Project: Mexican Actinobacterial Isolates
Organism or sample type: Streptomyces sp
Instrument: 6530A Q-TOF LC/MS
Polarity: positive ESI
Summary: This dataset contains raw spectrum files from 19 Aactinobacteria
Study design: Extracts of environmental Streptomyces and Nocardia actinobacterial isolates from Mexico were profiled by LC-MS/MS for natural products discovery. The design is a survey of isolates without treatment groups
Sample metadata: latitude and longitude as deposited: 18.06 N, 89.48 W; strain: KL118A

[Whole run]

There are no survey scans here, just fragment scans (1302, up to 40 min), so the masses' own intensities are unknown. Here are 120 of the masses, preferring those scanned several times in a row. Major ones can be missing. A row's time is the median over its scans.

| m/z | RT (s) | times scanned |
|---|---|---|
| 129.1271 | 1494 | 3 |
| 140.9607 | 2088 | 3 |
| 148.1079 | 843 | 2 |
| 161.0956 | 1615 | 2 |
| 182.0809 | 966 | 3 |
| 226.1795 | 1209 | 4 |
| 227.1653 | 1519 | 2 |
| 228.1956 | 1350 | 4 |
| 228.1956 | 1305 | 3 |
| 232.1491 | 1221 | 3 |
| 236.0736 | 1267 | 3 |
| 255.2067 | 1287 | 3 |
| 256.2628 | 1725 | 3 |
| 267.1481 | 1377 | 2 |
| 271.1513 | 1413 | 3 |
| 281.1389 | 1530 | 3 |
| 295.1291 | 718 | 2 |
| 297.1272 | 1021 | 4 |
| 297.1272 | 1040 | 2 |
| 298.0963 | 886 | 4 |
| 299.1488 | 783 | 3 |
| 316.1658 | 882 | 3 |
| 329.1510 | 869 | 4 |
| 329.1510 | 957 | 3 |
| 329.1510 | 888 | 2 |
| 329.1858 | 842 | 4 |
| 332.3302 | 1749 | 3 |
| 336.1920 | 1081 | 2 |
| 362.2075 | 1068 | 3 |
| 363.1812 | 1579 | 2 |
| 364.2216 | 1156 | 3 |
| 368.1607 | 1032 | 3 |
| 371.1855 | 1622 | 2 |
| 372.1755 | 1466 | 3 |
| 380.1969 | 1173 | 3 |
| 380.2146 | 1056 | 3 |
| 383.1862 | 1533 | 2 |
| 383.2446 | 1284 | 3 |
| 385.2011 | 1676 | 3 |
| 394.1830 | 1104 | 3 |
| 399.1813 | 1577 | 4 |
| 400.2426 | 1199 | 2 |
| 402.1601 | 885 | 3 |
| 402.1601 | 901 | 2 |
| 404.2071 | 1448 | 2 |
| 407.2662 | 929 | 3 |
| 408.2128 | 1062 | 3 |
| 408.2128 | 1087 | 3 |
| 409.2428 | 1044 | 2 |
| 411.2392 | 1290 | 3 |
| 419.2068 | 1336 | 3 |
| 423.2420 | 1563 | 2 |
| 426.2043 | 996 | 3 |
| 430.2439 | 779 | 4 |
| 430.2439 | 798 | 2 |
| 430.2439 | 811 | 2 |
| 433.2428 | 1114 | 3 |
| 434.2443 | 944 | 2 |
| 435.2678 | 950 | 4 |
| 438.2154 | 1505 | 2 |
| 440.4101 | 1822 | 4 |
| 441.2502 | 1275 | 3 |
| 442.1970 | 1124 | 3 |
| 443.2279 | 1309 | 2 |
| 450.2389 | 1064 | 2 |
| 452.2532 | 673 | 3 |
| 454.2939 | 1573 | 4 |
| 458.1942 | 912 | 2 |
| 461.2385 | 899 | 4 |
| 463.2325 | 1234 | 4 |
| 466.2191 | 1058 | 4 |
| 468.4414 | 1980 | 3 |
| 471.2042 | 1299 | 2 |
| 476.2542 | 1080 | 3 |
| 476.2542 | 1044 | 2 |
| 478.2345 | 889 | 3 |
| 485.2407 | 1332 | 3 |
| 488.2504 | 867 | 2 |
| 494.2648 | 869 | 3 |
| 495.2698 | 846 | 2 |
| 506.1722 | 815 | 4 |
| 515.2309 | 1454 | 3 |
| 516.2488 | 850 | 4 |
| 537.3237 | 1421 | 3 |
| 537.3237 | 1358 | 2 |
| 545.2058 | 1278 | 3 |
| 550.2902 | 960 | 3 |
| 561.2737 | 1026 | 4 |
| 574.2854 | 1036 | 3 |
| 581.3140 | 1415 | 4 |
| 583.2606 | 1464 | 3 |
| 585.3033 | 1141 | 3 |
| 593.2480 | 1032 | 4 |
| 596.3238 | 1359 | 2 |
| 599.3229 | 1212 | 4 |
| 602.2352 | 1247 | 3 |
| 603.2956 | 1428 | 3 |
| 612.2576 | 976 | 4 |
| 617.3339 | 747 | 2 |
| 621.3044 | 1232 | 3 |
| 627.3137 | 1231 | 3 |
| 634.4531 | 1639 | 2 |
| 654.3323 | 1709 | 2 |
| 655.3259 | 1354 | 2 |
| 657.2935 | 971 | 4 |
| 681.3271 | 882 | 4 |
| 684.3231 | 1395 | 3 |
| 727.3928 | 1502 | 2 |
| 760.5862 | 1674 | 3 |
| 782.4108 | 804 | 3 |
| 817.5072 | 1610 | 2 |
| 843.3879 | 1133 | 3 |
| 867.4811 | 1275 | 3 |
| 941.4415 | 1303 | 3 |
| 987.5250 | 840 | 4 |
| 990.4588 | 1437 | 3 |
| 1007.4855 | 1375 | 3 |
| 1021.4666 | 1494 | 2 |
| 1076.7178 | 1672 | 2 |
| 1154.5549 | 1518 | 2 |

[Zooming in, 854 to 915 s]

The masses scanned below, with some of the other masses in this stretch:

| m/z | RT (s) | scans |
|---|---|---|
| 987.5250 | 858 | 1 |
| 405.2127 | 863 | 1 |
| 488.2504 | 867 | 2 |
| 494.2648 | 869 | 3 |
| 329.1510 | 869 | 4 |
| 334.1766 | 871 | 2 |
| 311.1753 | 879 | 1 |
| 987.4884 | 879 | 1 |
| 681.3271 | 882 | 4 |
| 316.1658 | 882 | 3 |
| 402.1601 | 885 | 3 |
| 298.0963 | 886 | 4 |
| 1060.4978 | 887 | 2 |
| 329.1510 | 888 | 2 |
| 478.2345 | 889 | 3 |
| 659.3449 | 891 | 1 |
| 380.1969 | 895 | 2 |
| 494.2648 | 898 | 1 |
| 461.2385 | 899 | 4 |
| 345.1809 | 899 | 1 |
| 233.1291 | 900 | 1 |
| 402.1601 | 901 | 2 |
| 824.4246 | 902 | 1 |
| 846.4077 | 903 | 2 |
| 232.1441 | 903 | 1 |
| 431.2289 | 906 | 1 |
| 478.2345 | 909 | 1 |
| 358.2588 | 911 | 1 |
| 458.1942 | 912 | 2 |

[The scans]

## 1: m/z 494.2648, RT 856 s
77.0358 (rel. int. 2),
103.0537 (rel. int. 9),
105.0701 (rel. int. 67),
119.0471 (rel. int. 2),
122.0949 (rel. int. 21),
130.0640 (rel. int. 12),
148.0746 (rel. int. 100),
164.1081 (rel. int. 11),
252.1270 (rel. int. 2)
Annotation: Tentative composition C28H36N3O5+. (p = 0.68)

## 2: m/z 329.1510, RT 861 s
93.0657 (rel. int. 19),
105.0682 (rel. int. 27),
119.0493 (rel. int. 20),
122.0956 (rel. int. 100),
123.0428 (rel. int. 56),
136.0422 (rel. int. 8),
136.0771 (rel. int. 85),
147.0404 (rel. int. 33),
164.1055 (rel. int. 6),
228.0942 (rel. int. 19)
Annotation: C18H21N2O4+; most likely C18H20N2O4 as [M+H]+. No structure assigned. (p = 0.81) Class: Carboxylic acids and derivatives. This scan alone may not settle the call.

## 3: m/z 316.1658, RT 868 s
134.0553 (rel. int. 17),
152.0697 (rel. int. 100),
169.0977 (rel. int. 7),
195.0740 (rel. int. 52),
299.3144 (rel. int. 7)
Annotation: Assigned ions: 195.0740 C9H11N2O3+, 152.0697 C8H10NO2+. Tentative composition C17H22N3O3+. (p = 0.57)

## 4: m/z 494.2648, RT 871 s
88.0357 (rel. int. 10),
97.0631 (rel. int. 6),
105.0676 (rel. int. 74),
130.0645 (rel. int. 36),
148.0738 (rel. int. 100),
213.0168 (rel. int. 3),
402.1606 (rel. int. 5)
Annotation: Tentative composition C28H36N3O5+. (p = 0.68)

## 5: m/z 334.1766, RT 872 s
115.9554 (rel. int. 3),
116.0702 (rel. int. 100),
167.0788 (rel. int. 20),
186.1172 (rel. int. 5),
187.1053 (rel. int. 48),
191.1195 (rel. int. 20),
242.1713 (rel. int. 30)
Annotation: Peaks explained: 187.1053 C8H15N2O3+, 116.0702 C5H10NO2+. C17H24N3O4+; most likely C17H23N3O4 as [M+H]+. No structure assigned. (p = 0.74).
Structure candidates for C17H23N3O4 [M+H]+, most likely first: 0.46 Phe-Ala-Pro, CC(NC(=O)C(N)Cc1ccccc1)C(=O)N1CCCC1C(=O)O; 0.04 Ala-Phe-Pro, CC(N)C(=O)NC(Cc1ccccc1)C(=O)N1CCCC1C(=O)O; 0.50 other

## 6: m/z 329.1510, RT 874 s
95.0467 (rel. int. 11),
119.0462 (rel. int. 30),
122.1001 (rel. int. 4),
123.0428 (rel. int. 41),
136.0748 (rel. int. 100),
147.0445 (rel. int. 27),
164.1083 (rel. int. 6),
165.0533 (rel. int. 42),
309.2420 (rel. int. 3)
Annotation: C18H21N2O4+; most likely C18H20N2O4 as [M+H]+. No structure assigned. (p = 0.89) Class: Carboxylic acids and derivatives.

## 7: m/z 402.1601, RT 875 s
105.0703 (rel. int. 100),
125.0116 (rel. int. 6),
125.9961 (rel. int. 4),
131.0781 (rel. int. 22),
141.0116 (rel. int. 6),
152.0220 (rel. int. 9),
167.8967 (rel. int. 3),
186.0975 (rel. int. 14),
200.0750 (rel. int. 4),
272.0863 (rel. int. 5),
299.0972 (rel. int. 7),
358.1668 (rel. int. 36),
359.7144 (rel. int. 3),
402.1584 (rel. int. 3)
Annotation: Losses from the precursor: CO2 to 358.1668.

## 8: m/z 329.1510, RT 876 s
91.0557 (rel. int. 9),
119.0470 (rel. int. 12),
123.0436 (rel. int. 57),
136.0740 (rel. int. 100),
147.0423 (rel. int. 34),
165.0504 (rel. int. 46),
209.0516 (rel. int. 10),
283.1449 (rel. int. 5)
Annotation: C18H21N2O4+; most likely C18H20N2O4 as [M+H]+. No structure assigned. (p = 0.89) Class: Carboxylic acids and derivatives.

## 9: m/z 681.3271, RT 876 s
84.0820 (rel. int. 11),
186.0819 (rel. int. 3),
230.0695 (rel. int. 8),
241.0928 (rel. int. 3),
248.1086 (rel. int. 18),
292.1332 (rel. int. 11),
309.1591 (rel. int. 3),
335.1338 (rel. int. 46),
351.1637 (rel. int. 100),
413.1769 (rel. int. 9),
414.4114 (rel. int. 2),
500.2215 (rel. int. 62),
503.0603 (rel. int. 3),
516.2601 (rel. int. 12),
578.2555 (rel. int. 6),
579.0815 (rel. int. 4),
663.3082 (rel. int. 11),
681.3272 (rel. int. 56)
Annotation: Losses from the precursor: H2O to 663.3082. By mass alone: 84.0820 C5H10N+.

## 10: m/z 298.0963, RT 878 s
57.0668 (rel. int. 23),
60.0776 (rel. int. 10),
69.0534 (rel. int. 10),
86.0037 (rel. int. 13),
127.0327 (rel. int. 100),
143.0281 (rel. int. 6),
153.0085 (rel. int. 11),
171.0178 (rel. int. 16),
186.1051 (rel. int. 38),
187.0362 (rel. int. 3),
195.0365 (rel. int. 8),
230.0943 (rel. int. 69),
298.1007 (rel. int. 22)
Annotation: No confident match or formula.

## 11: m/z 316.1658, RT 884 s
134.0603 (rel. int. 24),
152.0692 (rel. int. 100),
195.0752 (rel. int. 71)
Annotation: Assigned ions: 195.0752 C9H11N2O3+, 152.0692 C8H10NO2+, 134.0603 C8H8NO+. Tentative composition C17H22N3O3+. (p = 0.57)

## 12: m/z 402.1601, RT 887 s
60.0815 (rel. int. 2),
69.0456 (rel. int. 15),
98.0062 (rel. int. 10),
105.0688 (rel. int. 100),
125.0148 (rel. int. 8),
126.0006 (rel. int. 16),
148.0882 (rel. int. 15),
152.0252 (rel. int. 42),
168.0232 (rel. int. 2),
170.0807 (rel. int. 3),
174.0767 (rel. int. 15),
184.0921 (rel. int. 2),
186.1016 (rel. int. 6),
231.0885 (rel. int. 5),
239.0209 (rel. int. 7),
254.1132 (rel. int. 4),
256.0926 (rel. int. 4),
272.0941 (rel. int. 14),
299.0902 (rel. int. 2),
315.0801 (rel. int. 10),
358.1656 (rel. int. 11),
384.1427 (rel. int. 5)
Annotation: Tentative formulas, best first: C19H24N5O3S+ 0.16. Losses from the precursor: CO2 to 358.1656. By mass alone: 69.0456 C3H5N2+.

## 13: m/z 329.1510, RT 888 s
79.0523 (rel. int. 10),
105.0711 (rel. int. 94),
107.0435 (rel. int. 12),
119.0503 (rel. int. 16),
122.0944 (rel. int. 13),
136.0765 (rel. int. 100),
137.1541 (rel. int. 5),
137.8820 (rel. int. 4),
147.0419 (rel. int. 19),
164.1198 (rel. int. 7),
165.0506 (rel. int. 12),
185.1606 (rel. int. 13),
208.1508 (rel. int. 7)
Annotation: C18H21N2O4+; most likely C18H20N2O4 as [M+H]+. No structure assigned. (p = 0.91)

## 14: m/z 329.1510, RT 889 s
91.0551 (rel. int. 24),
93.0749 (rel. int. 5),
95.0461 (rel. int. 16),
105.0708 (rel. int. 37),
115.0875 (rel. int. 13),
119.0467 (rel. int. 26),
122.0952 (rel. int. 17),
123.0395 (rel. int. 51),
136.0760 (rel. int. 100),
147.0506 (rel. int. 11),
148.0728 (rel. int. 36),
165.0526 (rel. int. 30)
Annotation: C18H21N2O4+; most likely C18H20N2O4 as [M+H]+. No structure assigned. (p = 0.81).
Structure candidates for C18H20N2O4 [M+H]+, most likely first: 0.14 Tyr-Phe, NC(Cc1ccc(O)cc1)C(=O)NC(Cc1ccccc1)C(=O)O; 0.07 2,5-diamino-1,6-bis(4-hydroxyphenyl)hexane-3,4-dione, NC(Cc1ccc(O)cc1)C(=O)C(=O)C(N)Cc1ccc(O)cc1; 0.05 Cc1ccc(CNC(=O)NC(Cc2cccc(O)c2)C(=O)O)cc1; 0.74 other

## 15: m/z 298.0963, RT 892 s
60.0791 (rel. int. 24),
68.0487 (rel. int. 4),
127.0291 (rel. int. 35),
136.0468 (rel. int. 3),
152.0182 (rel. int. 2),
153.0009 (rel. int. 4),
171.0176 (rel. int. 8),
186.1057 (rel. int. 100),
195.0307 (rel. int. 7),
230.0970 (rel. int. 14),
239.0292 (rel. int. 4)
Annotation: By mass alone: 60.0791 C3H10N+.

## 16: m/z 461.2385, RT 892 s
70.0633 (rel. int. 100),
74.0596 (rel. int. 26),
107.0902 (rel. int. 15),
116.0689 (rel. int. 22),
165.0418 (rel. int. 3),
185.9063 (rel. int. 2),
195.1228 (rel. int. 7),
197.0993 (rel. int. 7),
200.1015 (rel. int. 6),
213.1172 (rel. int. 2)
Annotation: By mass alone: 116.0689 C5H10NO2+, 74.0596 C3H8NO+, 70.0633 C4H8N+. Commonly read as 70.0633 (proline immonium), though other structures fit.

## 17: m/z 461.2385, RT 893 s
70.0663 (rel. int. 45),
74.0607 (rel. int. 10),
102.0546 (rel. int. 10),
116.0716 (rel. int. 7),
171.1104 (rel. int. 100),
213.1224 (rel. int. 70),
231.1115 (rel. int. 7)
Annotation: By mass alone: 116.0716 C5H10NO2+, 102.0546 C4H8NO2+, 74.0607 C3H8NO+, 70.0663 C4H8N+. Commonly read as 70.0663 (proline immonium), though other structures fit.

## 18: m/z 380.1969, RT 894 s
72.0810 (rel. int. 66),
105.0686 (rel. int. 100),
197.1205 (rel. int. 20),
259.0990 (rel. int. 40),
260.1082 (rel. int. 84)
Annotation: Tentative composition C22H26N3O3+. (p = 0.51).
Structure candidates for C22H25N3O3 [M+H]+, most likely first: 0.16 COc1ccc(-c2noc(CN(C(=O)Cc3ccc(C)cc3)C(C)C)n2)cc1; 0.84 other

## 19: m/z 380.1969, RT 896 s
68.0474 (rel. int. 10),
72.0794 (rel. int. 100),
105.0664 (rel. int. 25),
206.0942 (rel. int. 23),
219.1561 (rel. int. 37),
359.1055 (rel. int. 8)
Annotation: Tentative formulas, best first: C22H26N3O3+ 0.61. The first would be C22H25N3O3 as [M+H]+. Assuming C22H26N3O3+: assigned ions: 206.0942 C15H12N+, 105.0664 C3H9N2O2+, 72.0794 C4H10N+, 68.0474 C4H6N+.

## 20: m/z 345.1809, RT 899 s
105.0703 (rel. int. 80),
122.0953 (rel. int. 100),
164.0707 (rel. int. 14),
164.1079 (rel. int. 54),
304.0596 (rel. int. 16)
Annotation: Tentative composition C19H25N2O4+. (p = 0.73)

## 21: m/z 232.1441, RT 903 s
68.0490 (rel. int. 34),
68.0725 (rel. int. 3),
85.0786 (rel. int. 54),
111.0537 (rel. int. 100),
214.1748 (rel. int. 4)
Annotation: C13H18N3O+; most likely C13H17N3O as [M+H]+. No structure assigned. (p = 0.95).
Structure candidates for C13H17N3O [M+H]+, most likely first: 0.21 Cc1cccc(C)c1NC(=O)N=C1CCCN1 (in silico); 0.79 other

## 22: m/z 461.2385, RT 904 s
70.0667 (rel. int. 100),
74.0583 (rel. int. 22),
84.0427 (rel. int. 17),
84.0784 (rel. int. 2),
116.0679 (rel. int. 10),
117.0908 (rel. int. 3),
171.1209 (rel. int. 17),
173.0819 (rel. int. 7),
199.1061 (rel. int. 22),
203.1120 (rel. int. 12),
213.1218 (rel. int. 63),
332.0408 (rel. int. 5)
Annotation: By mass alone: 116.0679 C5H10NO2+, 74.0583 C3H8NO+.

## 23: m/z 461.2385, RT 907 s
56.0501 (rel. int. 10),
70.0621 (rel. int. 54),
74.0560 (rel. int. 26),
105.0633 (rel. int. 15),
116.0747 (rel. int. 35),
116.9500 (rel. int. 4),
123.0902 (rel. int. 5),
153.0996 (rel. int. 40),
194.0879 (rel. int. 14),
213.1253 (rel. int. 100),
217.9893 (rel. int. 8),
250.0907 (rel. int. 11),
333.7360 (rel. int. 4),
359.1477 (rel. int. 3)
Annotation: By mass alone: 105.0633 C3H9N2O2+, 56.0501 C3H6N+.

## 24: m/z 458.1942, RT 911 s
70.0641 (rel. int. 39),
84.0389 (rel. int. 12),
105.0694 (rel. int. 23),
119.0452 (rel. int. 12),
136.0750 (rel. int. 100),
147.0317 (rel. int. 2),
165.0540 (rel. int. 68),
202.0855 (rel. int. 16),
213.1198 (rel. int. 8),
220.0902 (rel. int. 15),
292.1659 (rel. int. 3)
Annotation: Tentative formulas, best first: C23H28N3O7+ 0.19. By mass alone: 70.0641 C4H8N+. Commonly read as 70.0641 (proline immonium), though other structures fit.

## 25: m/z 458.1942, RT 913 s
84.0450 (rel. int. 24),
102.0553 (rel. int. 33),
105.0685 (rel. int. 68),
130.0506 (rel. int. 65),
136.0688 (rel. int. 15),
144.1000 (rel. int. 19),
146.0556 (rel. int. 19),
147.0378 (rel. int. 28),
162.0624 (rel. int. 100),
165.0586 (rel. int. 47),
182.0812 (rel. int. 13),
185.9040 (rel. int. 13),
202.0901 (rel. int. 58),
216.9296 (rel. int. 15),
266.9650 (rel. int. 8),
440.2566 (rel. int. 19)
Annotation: By mass alone: 102.0553 C4H8NO2+, 84.0450 C4H6NO+. Commonly read as 84.0450 (glutamate or glutamine fragment), though other structures fit.

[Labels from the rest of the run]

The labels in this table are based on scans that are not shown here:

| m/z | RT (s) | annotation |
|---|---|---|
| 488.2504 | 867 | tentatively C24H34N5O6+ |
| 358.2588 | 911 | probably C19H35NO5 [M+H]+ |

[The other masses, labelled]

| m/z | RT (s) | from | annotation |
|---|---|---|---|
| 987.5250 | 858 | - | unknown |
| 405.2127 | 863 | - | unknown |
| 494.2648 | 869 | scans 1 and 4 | tentatively C28H36N3O5+ |
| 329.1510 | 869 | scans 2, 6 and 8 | probably C18H20N2O4 [M+H]+ |
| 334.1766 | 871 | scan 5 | probably C17H23N3O4 [M+H]+ |
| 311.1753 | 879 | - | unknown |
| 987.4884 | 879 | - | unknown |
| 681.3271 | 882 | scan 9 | unknown |
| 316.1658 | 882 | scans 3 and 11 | tentatively C17H22N3O3+ |
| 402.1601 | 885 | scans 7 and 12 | unknown |
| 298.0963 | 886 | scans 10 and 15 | unknown |
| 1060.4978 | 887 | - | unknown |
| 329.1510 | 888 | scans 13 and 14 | probably C18H20N2O4 [M+H]+ |
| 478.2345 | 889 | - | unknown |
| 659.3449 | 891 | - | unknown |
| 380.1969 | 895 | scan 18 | tentatively C22H26N3O3+ |
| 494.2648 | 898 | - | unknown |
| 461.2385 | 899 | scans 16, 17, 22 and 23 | unknown |
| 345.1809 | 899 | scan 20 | tentatively C19H25N2O4+ |
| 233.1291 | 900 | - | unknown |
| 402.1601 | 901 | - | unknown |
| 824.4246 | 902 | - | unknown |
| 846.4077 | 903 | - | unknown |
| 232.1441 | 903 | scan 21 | probably C13H17N3O [M+H]+ |
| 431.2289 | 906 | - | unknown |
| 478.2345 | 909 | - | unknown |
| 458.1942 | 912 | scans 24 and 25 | unknown |